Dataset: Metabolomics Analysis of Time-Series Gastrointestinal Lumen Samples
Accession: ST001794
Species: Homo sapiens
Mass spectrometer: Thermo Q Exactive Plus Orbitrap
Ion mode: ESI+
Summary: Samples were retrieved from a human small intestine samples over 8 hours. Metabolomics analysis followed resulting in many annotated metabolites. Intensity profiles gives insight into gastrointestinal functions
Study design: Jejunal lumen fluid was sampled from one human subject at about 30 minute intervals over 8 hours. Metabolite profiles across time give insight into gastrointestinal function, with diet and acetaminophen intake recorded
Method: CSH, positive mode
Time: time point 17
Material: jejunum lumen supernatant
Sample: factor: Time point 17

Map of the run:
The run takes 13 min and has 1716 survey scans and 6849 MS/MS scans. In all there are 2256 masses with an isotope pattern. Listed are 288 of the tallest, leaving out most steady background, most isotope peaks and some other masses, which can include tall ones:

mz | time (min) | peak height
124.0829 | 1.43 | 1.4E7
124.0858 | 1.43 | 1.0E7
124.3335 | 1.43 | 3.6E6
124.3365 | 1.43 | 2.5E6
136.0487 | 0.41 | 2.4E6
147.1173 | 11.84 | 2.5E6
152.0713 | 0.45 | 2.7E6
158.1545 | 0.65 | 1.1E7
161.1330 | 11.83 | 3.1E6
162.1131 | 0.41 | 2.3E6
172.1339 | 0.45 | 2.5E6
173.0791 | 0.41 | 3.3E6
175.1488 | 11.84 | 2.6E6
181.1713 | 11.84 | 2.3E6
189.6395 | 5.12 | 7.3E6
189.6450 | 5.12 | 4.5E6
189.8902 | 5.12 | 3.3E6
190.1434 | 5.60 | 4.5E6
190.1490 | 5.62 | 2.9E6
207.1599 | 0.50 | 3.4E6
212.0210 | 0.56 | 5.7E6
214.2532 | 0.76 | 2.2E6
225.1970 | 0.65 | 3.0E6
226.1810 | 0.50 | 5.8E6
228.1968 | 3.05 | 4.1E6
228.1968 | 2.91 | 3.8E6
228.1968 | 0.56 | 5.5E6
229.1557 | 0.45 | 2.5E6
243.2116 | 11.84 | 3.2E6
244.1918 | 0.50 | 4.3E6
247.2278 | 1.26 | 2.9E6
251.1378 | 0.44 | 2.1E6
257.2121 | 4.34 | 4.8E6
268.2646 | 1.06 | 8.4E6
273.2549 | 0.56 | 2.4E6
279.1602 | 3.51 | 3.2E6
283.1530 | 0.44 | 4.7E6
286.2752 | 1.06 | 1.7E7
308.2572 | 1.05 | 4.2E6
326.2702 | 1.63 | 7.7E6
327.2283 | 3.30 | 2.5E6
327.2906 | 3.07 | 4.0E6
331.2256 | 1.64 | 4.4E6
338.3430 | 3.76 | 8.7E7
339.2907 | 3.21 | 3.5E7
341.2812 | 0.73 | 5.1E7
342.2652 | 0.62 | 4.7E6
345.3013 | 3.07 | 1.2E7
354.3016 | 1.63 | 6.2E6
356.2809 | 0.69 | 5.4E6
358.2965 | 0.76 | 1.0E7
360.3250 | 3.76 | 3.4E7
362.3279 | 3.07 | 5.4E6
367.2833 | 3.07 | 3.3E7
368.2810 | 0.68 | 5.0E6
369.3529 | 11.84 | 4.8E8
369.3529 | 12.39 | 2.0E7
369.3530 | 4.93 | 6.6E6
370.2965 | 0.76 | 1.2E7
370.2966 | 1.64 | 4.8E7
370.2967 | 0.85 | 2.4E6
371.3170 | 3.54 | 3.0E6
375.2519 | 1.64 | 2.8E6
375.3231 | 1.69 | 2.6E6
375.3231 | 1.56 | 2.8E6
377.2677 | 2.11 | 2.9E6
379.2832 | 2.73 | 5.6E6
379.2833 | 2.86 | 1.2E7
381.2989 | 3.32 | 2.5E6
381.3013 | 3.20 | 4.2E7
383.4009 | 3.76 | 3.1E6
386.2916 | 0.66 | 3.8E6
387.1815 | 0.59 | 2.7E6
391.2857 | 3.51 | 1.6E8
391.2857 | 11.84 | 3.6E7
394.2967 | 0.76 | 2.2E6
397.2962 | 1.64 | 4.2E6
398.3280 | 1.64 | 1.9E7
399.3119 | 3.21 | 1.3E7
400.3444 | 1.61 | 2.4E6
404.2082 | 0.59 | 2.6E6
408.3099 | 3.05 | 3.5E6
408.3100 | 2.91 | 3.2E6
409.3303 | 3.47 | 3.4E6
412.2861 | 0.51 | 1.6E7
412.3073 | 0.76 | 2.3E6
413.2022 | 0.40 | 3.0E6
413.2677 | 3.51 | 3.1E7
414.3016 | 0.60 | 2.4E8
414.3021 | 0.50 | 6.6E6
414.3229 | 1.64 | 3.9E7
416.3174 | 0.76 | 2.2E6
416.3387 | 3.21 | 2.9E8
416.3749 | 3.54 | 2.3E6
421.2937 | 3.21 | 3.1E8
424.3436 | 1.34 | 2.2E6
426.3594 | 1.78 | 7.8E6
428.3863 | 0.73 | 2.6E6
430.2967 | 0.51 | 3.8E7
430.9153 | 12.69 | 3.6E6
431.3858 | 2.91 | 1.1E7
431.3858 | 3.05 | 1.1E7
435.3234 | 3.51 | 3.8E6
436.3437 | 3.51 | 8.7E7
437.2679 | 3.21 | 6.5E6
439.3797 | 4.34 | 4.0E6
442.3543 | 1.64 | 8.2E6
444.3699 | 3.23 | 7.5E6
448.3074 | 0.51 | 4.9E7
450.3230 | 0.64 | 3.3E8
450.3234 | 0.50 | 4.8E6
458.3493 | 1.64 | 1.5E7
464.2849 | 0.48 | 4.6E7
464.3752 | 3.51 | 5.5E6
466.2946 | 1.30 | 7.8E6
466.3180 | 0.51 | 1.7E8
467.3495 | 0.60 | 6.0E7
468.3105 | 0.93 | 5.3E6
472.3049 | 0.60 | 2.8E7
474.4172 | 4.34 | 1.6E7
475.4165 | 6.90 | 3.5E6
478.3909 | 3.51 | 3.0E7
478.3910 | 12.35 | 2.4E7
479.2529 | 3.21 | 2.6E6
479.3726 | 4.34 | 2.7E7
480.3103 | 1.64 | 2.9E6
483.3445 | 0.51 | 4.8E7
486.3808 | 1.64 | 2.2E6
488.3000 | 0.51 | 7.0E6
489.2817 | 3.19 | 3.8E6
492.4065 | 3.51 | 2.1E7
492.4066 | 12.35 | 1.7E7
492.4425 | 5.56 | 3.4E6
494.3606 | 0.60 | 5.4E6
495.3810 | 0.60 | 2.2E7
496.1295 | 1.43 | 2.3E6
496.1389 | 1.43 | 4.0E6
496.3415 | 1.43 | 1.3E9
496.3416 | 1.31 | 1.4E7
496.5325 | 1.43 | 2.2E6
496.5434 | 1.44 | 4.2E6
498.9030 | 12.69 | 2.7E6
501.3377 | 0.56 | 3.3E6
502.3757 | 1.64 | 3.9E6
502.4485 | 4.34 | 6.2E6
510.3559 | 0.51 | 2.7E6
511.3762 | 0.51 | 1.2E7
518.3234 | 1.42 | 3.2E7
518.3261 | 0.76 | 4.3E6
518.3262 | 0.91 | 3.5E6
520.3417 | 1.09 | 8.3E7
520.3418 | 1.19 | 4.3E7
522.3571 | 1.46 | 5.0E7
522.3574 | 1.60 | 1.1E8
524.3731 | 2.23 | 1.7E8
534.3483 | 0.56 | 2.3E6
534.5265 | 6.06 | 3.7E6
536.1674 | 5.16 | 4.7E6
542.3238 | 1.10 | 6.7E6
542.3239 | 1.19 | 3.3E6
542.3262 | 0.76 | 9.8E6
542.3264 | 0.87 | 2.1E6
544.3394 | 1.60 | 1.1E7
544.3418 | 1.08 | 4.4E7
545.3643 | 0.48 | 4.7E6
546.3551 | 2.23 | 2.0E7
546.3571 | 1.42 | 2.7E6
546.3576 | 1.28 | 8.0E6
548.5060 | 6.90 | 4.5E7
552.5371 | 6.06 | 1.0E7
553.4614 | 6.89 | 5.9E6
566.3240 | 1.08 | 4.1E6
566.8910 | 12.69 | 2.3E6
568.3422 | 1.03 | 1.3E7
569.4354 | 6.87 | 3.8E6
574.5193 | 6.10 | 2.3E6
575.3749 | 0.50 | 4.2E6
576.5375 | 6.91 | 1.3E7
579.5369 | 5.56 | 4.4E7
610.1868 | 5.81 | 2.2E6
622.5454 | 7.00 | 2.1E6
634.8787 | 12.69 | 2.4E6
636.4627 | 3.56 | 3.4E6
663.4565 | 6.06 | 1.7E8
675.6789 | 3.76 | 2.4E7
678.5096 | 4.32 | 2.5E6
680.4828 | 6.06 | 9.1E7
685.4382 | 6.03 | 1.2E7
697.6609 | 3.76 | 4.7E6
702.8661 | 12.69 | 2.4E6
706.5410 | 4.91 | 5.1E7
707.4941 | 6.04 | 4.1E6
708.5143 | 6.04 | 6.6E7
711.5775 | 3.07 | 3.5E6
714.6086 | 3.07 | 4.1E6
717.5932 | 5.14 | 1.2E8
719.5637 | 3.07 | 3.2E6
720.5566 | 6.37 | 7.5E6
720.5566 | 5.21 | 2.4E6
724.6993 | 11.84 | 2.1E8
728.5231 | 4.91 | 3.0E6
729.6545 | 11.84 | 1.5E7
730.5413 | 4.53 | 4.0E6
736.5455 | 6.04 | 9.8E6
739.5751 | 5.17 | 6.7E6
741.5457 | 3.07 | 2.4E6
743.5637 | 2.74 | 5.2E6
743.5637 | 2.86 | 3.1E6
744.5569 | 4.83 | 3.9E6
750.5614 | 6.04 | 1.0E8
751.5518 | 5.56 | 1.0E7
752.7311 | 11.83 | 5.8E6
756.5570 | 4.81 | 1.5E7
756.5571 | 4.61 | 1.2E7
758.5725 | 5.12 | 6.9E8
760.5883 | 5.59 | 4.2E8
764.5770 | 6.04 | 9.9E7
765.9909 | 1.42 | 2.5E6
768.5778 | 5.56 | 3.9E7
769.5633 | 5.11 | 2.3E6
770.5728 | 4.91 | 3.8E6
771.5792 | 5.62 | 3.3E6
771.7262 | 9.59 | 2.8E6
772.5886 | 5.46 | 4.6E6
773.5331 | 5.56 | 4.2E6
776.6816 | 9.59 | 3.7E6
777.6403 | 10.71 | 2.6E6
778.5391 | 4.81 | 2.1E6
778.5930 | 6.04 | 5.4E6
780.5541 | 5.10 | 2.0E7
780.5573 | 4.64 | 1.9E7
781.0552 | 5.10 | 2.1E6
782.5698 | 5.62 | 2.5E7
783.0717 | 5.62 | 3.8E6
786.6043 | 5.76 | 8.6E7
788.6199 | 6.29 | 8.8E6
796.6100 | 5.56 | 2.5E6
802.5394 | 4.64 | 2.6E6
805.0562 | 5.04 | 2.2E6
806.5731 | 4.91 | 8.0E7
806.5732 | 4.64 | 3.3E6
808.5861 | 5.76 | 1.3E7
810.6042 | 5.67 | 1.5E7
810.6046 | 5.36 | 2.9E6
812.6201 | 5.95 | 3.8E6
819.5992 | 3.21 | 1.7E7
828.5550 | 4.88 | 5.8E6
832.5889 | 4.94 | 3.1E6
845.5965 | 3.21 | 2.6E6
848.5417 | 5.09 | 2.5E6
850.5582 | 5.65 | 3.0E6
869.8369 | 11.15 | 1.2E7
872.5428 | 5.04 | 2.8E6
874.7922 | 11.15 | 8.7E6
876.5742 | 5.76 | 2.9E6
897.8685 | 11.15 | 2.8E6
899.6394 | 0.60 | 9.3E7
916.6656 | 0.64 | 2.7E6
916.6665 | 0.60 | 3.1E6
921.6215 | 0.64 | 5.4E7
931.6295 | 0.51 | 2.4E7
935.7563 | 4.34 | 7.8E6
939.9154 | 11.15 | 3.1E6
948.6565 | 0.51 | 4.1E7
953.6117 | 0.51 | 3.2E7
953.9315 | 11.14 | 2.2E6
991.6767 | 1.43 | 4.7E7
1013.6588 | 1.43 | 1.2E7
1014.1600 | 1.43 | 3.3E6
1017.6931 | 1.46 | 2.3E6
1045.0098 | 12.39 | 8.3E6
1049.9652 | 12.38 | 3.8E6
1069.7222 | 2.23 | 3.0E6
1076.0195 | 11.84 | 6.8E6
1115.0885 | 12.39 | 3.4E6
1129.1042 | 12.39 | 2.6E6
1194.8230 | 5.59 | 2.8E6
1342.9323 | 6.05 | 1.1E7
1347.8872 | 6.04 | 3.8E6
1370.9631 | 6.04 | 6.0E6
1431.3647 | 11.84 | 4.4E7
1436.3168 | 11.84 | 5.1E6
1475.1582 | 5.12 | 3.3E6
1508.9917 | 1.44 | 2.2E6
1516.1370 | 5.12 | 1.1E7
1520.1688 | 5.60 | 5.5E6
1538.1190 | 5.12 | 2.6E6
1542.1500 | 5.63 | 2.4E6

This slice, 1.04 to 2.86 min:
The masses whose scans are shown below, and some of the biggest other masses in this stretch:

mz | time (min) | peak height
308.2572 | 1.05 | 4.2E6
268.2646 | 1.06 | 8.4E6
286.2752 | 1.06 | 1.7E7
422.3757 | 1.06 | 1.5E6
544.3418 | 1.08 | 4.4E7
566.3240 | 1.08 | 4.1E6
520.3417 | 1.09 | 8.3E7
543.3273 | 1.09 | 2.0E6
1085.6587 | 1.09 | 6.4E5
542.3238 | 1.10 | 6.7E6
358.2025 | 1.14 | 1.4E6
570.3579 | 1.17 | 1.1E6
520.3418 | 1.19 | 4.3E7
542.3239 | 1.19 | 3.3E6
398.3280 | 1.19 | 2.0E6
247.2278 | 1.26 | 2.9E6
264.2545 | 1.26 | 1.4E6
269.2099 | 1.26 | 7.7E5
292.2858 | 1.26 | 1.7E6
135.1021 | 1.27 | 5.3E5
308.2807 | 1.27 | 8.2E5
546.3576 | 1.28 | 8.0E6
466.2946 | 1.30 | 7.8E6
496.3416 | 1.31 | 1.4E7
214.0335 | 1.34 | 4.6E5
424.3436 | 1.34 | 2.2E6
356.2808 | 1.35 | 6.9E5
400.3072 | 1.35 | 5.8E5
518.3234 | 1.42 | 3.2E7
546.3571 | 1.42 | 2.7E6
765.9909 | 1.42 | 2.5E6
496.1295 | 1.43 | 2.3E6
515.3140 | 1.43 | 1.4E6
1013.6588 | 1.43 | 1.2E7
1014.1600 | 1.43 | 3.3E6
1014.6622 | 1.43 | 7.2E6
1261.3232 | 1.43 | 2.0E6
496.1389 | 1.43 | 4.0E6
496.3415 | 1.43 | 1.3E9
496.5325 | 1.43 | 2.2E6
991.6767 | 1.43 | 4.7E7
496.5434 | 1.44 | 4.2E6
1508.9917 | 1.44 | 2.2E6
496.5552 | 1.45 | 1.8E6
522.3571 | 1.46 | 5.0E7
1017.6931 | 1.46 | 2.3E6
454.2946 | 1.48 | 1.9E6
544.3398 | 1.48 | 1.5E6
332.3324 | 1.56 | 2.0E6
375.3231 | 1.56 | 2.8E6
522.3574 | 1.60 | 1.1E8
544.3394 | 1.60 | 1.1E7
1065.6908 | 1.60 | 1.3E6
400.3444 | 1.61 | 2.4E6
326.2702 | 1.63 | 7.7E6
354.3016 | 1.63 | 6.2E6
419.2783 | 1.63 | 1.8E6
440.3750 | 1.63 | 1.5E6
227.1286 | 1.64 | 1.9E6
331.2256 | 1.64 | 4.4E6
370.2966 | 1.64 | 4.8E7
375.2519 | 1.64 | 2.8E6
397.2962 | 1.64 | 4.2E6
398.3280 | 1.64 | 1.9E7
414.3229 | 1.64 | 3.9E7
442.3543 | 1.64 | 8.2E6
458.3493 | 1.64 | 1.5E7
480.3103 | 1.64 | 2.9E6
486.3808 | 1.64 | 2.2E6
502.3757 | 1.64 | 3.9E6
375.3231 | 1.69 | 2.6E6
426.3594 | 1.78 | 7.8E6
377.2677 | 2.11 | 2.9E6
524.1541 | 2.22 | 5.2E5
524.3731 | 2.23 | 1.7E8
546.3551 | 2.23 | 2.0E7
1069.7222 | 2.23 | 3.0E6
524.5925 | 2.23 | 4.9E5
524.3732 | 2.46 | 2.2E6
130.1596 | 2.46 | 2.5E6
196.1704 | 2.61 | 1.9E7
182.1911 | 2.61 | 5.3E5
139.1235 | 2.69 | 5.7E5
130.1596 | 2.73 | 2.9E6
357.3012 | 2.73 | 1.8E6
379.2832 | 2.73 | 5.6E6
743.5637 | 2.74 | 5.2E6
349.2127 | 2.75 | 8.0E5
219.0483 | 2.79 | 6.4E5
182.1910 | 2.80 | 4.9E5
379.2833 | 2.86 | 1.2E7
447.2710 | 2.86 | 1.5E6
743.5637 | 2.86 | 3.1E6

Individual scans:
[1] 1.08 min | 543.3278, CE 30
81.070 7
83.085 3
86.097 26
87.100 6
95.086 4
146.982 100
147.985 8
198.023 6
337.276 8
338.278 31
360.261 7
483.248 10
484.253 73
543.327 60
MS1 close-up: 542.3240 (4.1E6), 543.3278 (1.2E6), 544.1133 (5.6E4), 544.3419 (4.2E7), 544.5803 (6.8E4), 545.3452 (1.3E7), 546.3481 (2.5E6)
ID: Likely the lipid LPC 18:2 (C26H50NO7P, [M+Na]+). The selected precursor is its M+1 isotope peak.

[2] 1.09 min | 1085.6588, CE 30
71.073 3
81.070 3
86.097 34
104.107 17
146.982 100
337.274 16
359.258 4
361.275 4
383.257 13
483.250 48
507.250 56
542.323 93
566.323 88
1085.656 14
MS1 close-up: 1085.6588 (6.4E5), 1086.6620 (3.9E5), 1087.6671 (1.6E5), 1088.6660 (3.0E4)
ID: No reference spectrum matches. Formula: undetermined. By mass alone: 104.107 C5H14NO+, 86.097 C5H12N+. Commonly read as 104.107 (choline), 86.097 (leucine or isoleucine immonium), though other structures fit.

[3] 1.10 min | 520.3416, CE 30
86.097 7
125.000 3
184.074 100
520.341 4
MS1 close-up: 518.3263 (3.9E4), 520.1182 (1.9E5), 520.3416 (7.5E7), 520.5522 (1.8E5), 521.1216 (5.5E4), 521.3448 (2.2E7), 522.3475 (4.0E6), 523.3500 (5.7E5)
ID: Likely the lipid LPC 18:2 (C26H50NO7P, [M+H]+).
Annotated peaks: 520.341 C26H51NO7P+ precursor; 184.074 C5H15NO4P+; 86.097 C5H12N+

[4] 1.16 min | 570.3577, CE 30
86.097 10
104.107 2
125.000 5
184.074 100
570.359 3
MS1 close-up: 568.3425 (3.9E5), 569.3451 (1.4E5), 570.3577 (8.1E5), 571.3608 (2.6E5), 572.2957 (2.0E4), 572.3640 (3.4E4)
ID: Ion formula C30H53NO7P+; adduct and structure open.
Annotated peaks: 570.359 C30H53NO7P+ precursor; 184.074 C5H15NO4P+; 125.000 C2H6O4P+; 86.097 C5H12N+

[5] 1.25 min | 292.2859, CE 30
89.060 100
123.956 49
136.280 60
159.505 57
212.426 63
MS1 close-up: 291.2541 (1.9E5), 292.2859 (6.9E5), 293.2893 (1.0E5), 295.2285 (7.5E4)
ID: Ion formula probably C16H38NO3+. A better scan would help confirm this. Much of the strong signal is not assigned to this ion.

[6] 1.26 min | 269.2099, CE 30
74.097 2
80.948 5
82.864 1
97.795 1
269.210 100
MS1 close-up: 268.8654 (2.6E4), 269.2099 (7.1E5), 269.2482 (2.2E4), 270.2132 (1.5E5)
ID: Ion formula C14H30NaO3+; adduct and structure open. This ion alone may not settle the call.

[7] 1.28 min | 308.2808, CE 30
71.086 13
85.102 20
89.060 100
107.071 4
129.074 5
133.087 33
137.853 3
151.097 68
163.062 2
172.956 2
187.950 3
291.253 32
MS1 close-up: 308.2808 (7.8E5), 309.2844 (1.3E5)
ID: Tentatively 2-[2-(2-decoxyethoxy)ethoxy]ethanol, CCCCCCCCCCOCCOCCOCCO or a related isomer (C16H34O4, [M+NH4]+). Likely class: Organooxygen compounds.
Annotated peaks: 291.253 C16H35O4+ (NH3 lost); 151.097 C6H15O4+ (C10H23N lost); 107.071 C4H11O3+; 85.102 C6H13+; 71.086 C5H11+

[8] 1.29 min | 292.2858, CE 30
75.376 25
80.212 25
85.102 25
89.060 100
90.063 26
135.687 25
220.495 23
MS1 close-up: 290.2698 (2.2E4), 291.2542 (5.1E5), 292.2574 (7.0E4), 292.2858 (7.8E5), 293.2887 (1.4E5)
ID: Tentatively 2-(2-dodecoxyethoxy)ethanol, CCCCCCCCCCCCOCCOCCO or a related isomer (C16H34O3, [M+NH4]+). A better scan would help confirm this.
Annotated peaks: 85.102 C6H13+

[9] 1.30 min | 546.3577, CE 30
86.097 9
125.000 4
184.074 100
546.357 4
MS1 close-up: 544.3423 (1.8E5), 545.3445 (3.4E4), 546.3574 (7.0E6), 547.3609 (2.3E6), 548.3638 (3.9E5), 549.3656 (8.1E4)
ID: Ion formula C28H53NO7P+; adduct and structure open.
Annotated peaks: 546.357 C28H53NO7P+ precursor; 184.074 C5H15NO4P+; 125.000 C2H6O4P+; 86.097 C5H12N+

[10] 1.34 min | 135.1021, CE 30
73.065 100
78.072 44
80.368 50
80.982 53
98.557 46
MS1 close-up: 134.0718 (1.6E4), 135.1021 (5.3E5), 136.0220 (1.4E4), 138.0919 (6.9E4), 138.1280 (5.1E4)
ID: Ion C6H15O3+, likely [M+H]+ of C6H14O3; structure open. Much of the strong signal is not assigned to this ion.

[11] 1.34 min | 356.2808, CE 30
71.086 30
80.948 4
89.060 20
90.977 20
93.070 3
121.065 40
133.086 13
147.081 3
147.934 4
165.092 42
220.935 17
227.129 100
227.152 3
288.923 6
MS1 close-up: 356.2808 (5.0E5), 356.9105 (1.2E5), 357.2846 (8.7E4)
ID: [M+NH4]+ of C20H34O4; best candidate, uncertain: CC(C)(C)CC(C)(C)c1ccc(OCCOCCOCCO)cc1.
Candidates for C20H34O4 [M+NH4]+, with the chance of each: 0.61 CC(C)(C)CC(C)(C)c1ccc(OCCOCCOCCO)cc1; 0.06 CCCCCC(C)(C)c1ccc(OCCOCCOCCO)cc1; 0.33 other
Annotated peaks: 227.129 C12H19O4+ (C8H19N lost); 165.092 C10H13O2+; 121.065 C8H9O+; 71.086 C5H11+

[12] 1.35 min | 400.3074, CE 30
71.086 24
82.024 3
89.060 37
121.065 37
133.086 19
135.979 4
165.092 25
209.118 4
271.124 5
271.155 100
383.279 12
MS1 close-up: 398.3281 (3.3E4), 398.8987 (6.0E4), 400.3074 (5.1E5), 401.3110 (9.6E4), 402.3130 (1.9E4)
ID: Likely Triton X-45(n=4), CC(C)(C)CC(C)(C)c1ccc(OCCOCCOCCOCCO)cc1 (C22H38O5, [M+NH4]+). Likely class: Benzene and substituted derivatives.
Candidates for C22H38O5 [M+NH4]+, with the chance of each: 0.77 Triton X-45(n=4), CC(C)(C)CC(C)(C)c1ccc(OCCOCCOCCOCCO)cc1; 0.23 other
Annotated peaks: 271.155 C14H23O5+ (C8H19N lost); 209.118 C12H17O3+; 165.092 C10H13O2+; 121.065 C8H9O+; 71.086 C5H11+

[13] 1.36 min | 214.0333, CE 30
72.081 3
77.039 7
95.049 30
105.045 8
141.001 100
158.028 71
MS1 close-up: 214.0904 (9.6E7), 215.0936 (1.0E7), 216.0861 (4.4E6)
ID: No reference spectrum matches. Formula: undetermined. The spectrum may be mixed.

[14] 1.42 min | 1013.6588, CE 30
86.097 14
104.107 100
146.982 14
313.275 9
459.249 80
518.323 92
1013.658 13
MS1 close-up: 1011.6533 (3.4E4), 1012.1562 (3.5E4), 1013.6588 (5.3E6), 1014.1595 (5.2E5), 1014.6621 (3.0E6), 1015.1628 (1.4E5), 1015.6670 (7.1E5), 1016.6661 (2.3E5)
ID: Ion formula C48H100N2NaO14P2+; adduct and structure open.
Annotated peaks: 1013.658 C48H100N2NaO14P2+ precursor; 518.323 C24H50NNaO7P+; 146.982 C2H5NaO4P+; 104.107 C5H14NO+; 86.097 C5H12N+

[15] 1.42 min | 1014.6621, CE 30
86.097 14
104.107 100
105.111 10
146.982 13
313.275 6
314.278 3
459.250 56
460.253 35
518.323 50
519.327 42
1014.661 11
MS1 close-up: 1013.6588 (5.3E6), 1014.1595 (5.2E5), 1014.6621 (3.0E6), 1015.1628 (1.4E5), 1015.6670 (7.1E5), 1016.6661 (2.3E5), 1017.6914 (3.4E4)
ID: Ion formula C48H100N2NaO14P2+; adduct and structure open. The selected precursor is its M+1 isotope peak.

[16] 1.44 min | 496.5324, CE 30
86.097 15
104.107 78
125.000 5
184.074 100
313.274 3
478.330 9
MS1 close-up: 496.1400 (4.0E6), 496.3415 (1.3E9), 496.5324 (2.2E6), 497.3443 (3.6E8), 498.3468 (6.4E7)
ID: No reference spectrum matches. Formula: undetermined. By mass alone: 104.107 C5H14NO+, 86.097 C5H12N+. Commonly read as 104.107 (choline), though other structures fit. The spectrum may be mixed.

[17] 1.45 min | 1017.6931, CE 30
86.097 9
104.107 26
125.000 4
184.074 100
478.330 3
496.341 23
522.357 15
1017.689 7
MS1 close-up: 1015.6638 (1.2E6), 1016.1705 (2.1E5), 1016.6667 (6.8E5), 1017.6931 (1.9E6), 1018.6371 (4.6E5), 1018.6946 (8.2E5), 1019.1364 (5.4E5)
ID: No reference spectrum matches. Formula: undetermined. By mass alone: 104.107 C5H14NO+, 86.097 C5H12N+. Commonly read as 104.107 (choline), though other structures fit.

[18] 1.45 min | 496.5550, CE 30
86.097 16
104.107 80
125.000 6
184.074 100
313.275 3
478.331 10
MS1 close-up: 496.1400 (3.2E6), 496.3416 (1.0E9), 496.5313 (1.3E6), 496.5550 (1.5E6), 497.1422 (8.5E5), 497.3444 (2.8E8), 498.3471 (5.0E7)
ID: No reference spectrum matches. Formula: undetermined. By mass alone: 104.107 C5H14NO+, 86.097 C5H12N+. Commonly read as 104.107 (choline), though other structures fit. The spectrum may be mixed.

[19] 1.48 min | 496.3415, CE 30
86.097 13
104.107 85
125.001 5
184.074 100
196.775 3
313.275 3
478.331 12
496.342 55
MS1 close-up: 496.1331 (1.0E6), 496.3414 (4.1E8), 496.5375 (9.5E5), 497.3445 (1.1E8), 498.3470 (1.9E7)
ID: LPC 16:0, C24H50NO7P, [M+H]+; lysophosphatidylcholine by its class-specific fragments.
Annotated peaks: 496.342 C24H51NO7P+ precursor; 478.331 C24H49NO6P+ (H2O lost); 184.074 C5H15NO4P+; 125.001 C2H6O4P+; 104.107 C5H14NO+; 86.097 C5H12N+

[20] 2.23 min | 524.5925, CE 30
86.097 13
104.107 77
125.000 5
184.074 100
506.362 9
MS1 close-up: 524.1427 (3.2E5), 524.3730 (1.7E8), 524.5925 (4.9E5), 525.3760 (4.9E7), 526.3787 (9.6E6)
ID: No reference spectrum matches. Formula: undetermined. By mass alone: 104.107 C5H14NO+, 86.097 C5H12N+. Commonly read as 104.107 (choline), though other structures fit. The spectrum may be mixed.

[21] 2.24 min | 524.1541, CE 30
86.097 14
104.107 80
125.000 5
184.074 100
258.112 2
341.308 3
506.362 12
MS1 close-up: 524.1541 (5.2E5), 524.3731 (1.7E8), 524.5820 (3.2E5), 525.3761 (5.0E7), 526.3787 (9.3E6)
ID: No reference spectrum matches. Formula candidates: C20H31NO13P+, score 0.39; C25H27NNaO10+, score 0.12. By mass alone: 104.107 C5H14NO+, 86.097 C5H12N+. Commonly read as 104.107 (choline), though other structures fit. The spectrum may be mixed.

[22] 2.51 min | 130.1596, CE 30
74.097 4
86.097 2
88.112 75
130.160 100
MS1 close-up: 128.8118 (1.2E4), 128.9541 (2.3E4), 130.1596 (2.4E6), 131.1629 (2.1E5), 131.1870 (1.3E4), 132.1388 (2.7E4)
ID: Ion formula C8H20N+; adduct and structure open.
Annotated peaks: 130.160 C8H20N+ precursor; 88.112 C5H14N+ (C3H6 lost); 74.097 C4H12N+ (C4H8 lost)

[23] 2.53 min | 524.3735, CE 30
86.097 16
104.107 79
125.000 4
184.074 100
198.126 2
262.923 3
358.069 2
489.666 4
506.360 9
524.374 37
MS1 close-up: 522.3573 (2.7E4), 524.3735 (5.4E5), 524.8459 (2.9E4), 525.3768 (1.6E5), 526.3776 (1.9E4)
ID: Level 3: LPC 18:0 | C26H54NO7P | [M+H]+. The spectrum gives chain length, not branching or attachment site.
Annotated peaks: 524.374 C26H55NO7P+ precursor; 184.074 C5H15NO4P+; 104.107 C5H14NO+; 86.097 C5H12N+

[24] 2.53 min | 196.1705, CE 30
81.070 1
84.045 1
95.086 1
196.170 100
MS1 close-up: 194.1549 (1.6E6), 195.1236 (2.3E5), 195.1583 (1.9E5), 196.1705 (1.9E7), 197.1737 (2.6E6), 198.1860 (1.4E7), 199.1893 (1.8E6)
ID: Ion formula C12H22NO+; adduct and structure open.
Annotated peaks: 196.170 C12H22NO+ precursor; 95.086 C7H11+ (C5H11NO lost); 84.045 C4H6NO+ (C8H16 lost); 81.070 C6H9+ (C6H13NO lost)

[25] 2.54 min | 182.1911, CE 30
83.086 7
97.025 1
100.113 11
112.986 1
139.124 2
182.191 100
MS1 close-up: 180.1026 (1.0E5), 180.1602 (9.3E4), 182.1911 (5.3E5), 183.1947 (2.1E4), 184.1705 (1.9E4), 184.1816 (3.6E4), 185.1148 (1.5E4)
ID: Ion formula C12H24N+; adduct and structure open.
Annotated peaks: 182.191 C12H24N+ precursor; 100.113 C6H14N+ (C6H10 lost); 83.086 C6H11+ (C6H13N lost)

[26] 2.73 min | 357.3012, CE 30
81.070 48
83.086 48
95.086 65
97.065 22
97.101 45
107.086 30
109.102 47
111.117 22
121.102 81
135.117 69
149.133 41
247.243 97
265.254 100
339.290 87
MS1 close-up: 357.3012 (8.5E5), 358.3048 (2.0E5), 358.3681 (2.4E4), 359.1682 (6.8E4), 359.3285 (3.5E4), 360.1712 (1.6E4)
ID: MG 18:1, C21H40O4, [M+H]+ (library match).
Annotated peaks: 339.290 C21H39O3+ (H2O lost); 265.254 C18H33O+ (C3H8O3 lost); 247.243 C18H31+; 149.133 C11H17+; 135.117 C10H15+; 121.102 C9H13+; 111.117 C8H15+; 109.102 C8H13+; 107.086 C8H11+; 97.101 C7H13+; 97.065 C6H9O+; 95.086 C7H11+; 83.086 C6H11+; 81.070 C6H9+

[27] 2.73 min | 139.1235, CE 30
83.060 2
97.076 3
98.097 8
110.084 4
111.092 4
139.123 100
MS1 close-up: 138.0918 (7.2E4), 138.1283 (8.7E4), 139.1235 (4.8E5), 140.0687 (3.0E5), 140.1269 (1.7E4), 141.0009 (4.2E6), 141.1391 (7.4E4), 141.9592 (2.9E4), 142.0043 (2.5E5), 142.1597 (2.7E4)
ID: Ion formula C8H15N2+; adduct and structure open.
Annotated peaks: 139.123 C8H15N2+ precursor; 111.092 C6H11N2+ (C2H4 lost); 98.097 C6H12N+ (C2H3N lost); 97.076 C5H9N2+ (C3H6 lost); 83.060 C4H7N2+ (C4H8 lost)

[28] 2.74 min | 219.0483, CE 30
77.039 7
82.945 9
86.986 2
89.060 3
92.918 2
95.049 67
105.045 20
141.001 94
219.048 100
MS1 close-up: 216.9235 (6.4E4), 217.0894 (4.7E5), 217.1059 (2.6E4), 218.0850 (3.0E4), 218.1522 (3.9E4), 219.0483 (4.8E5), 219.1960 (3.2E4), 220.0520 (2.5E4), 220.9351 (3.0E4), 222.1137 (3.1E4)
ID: Ion formula C12H11O2S+; adduct and structure open.
Annotated peaks: 219.048 C12H11O2S+ precursor; 141.001 C6H5O2S+ (C6H6 lost); 95.049 C6H7O+ (C6H4OS lost); 77.039 C6H5+ (C6H6O2S lost)

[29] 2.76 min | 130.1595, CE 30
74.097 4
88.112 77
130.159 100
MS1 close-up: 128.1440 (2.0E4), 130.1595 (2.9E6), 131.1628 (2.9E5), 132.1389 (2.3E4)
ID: Ion formula C8H20N+; adduct and structure open.
Annotated peaks: 130.159 C8H20N+ precursor; 88.112 C5H14N+ (C3H6 lost); 74.097 C4H12N+ (C4H8 lost)

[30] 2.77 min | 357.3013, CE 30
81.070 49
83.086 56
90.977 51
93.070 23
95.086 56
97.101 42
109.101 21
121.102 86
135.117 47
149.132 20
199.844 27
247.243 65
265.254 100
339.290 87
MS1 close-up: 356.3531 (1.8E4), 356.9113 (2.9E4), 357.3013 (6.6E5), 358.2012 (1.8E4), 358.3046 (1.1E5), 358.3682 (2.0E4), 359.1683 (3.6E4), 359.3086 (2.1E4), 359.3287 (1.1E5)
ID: Ion C21H41O4+, likely [M+H]+ of C21H40O4; structure open.
Annotated peaks: 339.290 C21H39O3+ (H2O lost); 265.254 C18H33O+ (C3H8O3 lost); 247.243 C18H31+; 149.132 C11H17+; 135.117 C10H15+; 121.102 C9H13+; 109.101 C8H13+; 97.101 C7H13+; 95.086 C7H11+; 93.070 C7H9+; 83.086 C6H11+; 81.070 C6H9+

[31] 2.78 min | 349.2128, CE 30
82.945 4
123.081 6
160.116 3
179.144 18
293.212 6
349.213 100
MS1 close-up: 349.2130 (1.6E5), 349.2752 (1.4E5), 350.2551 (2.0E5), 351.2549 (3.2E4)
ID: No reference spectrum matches. Formula candidates: C19H29N2O4+, score 0.15. By mass alone: 123.081 C8H11O+.

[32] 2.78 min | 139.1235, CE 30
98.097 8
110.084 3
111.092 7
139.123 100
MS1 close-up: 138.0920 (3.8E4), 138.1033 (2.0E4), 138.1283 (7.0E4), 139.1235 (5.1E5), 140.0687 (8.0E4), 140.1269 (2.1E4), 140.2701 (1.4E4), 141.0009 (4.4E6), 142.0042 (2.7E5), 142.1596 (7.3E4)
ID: Ion formula C8H15N2+; adduct and structure open.
Annotated peaks: 139.123 C8H15N2+ precursor; 111.092 C6H11N2+ (C2H4 lost); 98.097 C6H12N+ (C2H3N lost)

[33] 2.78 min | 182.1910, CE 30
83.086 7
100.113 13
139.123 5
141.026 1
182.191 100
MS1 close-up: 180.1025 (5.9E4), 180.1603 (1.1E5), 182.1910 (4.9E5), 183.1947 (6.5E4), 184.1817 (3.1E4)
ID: Ion formula C12H24N+; adduct and structure open.
Annotated peaks: 182.191 C12H24N+ precursor; 100.113 C6H14N+ (C6H10 lost); 83.086 C6H11+ (C6H13N lost)

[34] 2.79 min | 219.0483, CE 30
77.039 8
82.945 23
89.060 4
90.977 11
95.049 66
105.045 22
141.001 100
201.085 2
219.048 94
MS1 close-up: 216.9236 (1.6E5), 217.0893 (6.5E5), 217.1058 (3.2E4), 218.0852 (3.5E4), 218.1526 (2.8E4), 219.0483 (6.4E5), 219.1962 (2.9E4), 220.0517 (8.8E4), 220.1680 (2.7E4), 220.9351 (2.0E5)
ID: Ion formula C12H11O2S+; adduct and structure open.
Annotated peaks: 219.048 C12H11O2S+ precursor; 141.001 C6H5O2S+ (C6H6 lost); 95.049 C6H7O+ (C6H4OS lost); 77.039 C6H5+ (C6H6O2S lost)

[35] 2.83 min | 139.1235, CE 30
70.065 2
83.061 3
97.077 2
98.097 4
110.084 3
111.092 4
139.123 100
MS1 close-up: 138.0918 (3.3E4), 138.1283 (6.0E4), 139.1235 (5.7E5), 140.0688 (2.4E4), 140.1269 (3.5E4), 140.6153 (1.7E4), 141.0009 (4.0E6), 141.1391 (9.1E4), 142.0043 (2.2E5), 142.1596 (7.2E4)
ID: Ion formula C8H15N2+; adduct and structure open.
Annotated peaks: 139.123 C8H15N2+ precursor; 111.092 C6H11N2+ (C2H4 lost); 98.097 C6H12N+ (C2H3N lost); 97.077 C5H9N2+ (C3H6 lost); 83.061 C4H7N2+ (C4H8 lost); 70.065 C4H8N+ (C4H7N lost)

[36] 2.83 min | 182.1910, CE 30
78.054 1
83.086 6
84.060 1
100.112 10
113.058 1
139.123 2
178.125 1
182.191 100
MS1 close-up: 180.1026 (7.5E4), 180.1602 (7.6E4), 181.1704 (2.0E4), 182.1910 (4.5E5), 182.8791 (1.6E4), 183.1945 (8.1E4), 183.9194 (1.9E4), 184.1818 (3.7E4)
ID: Ion formula C12H24N+; adduct and structure open.
Annotated peaks: 182.191 C12H24N+ precursor; 100.112 C6H14N+ (C6H10 lost); 83.086 C6H11+ (C6H13N lost)

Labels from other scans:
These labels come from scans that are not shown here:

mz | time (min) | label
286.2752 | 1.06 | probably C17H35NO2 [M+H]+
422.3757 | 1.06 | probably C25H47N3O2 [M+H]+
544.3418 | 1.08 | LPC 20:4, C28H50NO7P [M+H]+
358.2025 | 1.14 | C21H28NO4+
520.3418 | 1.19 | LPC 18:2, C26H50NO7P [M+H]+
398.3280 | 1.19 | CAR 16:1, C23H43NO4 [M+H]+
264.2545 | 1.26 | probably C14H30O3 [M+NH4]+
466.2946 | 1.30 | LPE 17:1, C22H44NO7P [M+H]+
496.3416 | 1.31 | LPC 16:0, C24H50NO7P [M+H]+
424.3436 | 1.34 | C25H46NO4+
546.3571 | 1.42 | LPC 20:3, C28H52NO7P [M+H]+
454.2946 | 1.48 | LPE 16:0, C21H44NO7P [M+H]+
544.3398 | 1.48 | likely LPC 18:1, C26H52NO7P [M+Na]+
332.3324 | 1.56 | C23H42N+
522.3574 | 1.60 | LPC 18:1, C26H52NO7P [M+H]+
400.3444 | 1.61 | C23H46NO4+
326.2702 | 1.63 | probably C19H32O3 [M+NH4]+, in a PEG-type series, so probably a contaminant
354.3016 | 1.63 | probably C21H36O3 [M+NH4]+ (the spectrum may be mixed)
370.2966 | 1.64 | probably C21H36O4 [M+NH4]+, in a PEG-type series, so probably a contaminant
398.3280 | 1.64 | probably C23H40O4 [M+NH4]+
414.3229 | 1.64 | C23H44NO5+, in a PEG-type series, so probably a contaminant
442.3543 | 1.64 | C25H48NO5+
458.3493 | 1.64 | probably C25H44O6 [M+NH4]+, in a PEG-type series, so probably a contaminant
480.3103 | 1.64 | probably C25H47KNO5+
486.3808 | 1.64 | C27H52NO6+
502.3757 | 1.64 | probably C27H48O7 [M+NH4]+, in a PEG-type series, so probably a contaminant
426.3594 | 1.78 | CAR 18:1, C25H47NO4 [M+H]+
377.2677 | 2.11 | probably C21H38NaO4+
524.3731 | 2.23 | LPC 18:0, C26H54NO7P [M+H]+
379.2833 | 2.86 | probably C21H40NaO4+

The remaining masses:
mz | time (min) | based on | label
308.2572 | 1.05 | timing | probably [M+Na]+ of the molecule that gives 286.2752 (C17H35NO2)
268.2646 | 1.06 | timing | probably [M+H-H2O]+ of the molecule that gives 286.2752 (C17H35NO2)
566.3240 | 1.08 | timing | probably [M+Na]+ of the molecule that gives 544.3418 (LPC 20:4)
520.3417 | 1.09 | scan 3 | likely LPC 18:2, C26H50NO7P [M+H]+
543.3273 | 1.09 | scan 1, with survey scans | probably an isotope peak of 542.3238
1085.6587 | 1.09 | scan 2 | unknown
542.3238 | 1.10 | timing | probably [M+Na]+ of the molecule that gives 520.3417 (likely LPC 18:2)
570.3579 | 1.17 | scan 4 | C30H53NO7P+
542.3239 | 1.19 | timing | probably [M+Na]+ of the molecule that gives 520.3418 (LPC 18:2)
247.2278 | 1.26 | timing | probably [M+H]+ of the molecule that gives 264.2545 (C14H30O3)
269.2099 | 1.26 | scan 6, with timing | probably [M+Na]+ of the molecule that gives 264.2545 (C14H30O3)
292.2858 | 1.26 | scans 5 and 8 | tentatively 2-(2-dodecoxyethoxy)ethanol or an isomer, C16H34O3 [M+NH4]+, usually a lab contaminant
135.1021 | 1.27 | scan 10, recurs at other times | probably C6H14O3 [M+H]+ (the spectrum may be mixed) (perhaps background, or a peak's tail)
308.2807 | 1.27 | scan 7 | tentatively 2-[2-(2-decoxyethoxy)ethoxy]ethanol or an isomer, C16H34O4 [M+NH4]+, usually a lab contaminant
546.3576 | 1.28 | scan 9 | C28H53NO7P+
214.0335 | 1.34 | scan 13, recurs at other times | unknown (perhaps background, or a peak's tail)
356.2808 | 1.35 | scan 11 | tentatively CC(C)(C)CC(C)(C)c1ccc(OCCOCCOCCO)cc1, C20H34O4 [M+NH4]+, usually a lab contaminant
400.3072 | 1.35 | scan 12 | likely Triton X-45(n=4), C22H38O5 [M+NH4]+, usually a lab contaminant
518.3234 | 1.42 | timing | probably [M+Na]+ of the molecule that gives 496.3415 (LPC 16:0)
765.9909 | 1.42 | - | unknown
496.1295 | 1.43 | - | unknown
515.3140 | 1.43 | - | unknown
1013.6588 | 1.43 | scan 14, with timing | probably [2M+Na]+ of the molecule that gives 496.3415 (LPC 16:0)
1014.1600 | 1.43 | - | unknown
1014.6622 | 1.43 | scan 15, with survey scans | probably an isotope peak of 1013.6588
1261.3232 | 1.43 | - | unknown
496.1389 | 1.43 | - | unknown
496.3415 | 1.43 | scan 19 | LPC 16:0, C24H50NO7P [M+H]+
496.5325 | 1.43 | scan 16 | unknown
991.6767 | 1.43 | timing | probably [2M+H]+ of the molecule that gives 496.3415 (LPC 16:0)
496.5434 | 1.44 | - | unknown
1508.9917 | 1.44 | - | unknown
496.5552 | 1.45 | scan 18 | unknown
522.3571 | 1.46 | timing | probably [M+H]+ of the molecule that gives 544.3398 (likely LPC 18:1)
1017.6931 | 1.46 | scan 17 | unknown
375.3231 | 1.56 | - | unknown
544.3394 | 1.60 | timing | probably [M+Na]+ of the molecule that gives 522.3574 (LPC 18:1)
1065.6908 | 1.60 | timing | probably [2M+Na]+ of the molecule that gives 522.3574 (LPC 18:1)
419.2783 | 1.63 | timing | probably [M+Na]+ of the molecule that gives 414.3229 (C23H40O5), in a PEG-type series, so probably a contaminant
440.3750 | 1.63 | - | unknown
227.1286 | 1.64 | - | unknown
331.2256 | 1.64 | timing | probably [M+Na]+ of the molecule that gives 326.2702 (C19H32O3), in a PEG-type series, so probably a contaminant
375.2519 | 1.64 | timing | probably [M+Na]+ of the molecule that gives 370.2966 (C21H36O4), in a PEG-type series, so probably a contaminant
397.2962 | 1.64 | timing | probably [M+H]+ of the molecule that gives 414.3229 (C23H40O5), in a PEG-type series, so probably a contaminant
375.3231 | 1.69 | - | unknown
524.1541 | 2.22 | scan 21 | unknown
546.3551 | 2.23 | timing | probably [M+Na]+ of the molecule that gives 524.3731 (LPC 18:0)
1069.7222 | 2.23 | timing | probably [2M+Na]+ of the molecule that gives 524.3731 (LPC 18:0)
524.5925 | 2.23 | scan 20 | unknown
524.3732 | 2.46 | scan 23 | LPC 18:0, C26H54NO7P [M+H]+
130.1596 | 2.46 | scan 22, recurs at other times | C8H20N+ (perhaps background, or a peak's tail)
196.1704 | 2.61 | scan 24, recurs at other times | C12H22NO+ (perhaps background, or a peak's tail)
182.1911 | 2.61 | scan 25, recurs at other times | C12H24N+ (perhaps background, or a peak's tail)
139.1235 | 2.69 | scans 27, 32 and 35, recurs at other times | C8H15N2+ (perhaps background, or a peak's tail)
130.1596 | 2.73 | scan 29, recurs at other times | C8H20N+ (perhaps background, or a peak's tail)
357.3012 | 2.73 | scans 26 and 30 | putatively MG 18:1, C21H40O4 [M+H]+
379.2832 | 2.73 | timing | probably [M+Na]+ of the molecule that gives 357.3012 (putatively MG 18:1)
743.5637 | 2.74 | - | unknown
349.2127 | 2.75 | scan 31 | unknown
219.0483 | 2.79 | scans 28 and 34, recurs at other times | C12H11O2S+ (perhaps background, or a peak's tail)
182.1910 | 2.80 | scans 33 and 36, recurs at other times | C12H24N+ (perhaps background, or a peak's tail)
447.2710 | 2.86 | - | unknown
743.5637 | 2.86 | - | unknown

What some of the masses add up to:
- At 1.06 min, 3 masses probably come from one molecule, C17H35NO2: 286.2752 [M+H]+, 308.2572 [M+Na]+ and 268.2646 [M+H-H2O]+.
- At 1.08 min, 2 masses probably come from one molecule, LPC 20:4 (C28H50NO7P): 544.3418 [M+H]+ and 566.3240 [M+Na]+.
- At 1.09 min, 2 masses probably come from one molecule, likely LPC 18:2 (C26H50NO7P): 520.3417 [M+H]+ and 542.3238 [M+Na]+.
- At 1.19 min, 2 masses probably come from one molecule, LPC 18:2 (C26H50NO7P): 520.3418 [M+H]+ and 542.3239 [M+Na]+.
- At 1.26 min, 3 masses probably come from one molecule, C14H30O3: 264.2545 [M+NH4]+, 247.2278 [M+H]+ and 269.2099 [M+Na]+.
- At 1.43 min, 4 masses probably come from one molecule, LPC 16:0 (C24H50NO7P): 496.3415 [M+H]+, 518.3234 [M+Na]+, 991.6767 [2M+H]+ and 1013.6588 [2M+Na]+.
- At 1.48 min, 2 masses probably come from one molecule, likely LPC 18:1 (C26H52NO7P): 544.3398 [M+Na]+ and 522.3571 [M+H]+.
- At 1.60 min, 3 masses probably come from one molecule, LPC 18:1 (C26H52NO7P): 522.3574 [M+H]+, 544.3394 [M+Na]+ and 1065.6908 [2M+Na]+.
- At 1.63 min, 2 masses probably come from one molecule, C19H32O3, in a PEG-type series, so probably a contaminant: 326.2702 [M+NH4]+ and 331.2256 [M+Na]+.
- At 1.64 min, 2 masses probably come from one molecule, C21H36O4, in a PEG-type series, so probably a contaminant: 370.2966 [M+NH4]+ and 375.2519 [M+Na]+.
- At 1.64 min, 3 masses probably come from one molecule, C23H40O5, in a PEG-type series, so probably a contaminant: 414.3229 [M+NH4]+, 397.2962 [M+H]+ and 419.2783 [M+Na]+.
- At 2.23 min, 3 masses probably come from one molecule, LPC 18:0 (C26H54NO7P): 524.3731 [M+H]+, 546.3551 [M+Na]+ and 1069.7222 [2M+Na]+.
- At 2.73 min, 2 masses probably come from one molecule, putatively MG 18:1 (C21H40O4): 357.3012 [M+H]+ and 379.2832 [M+Na]+.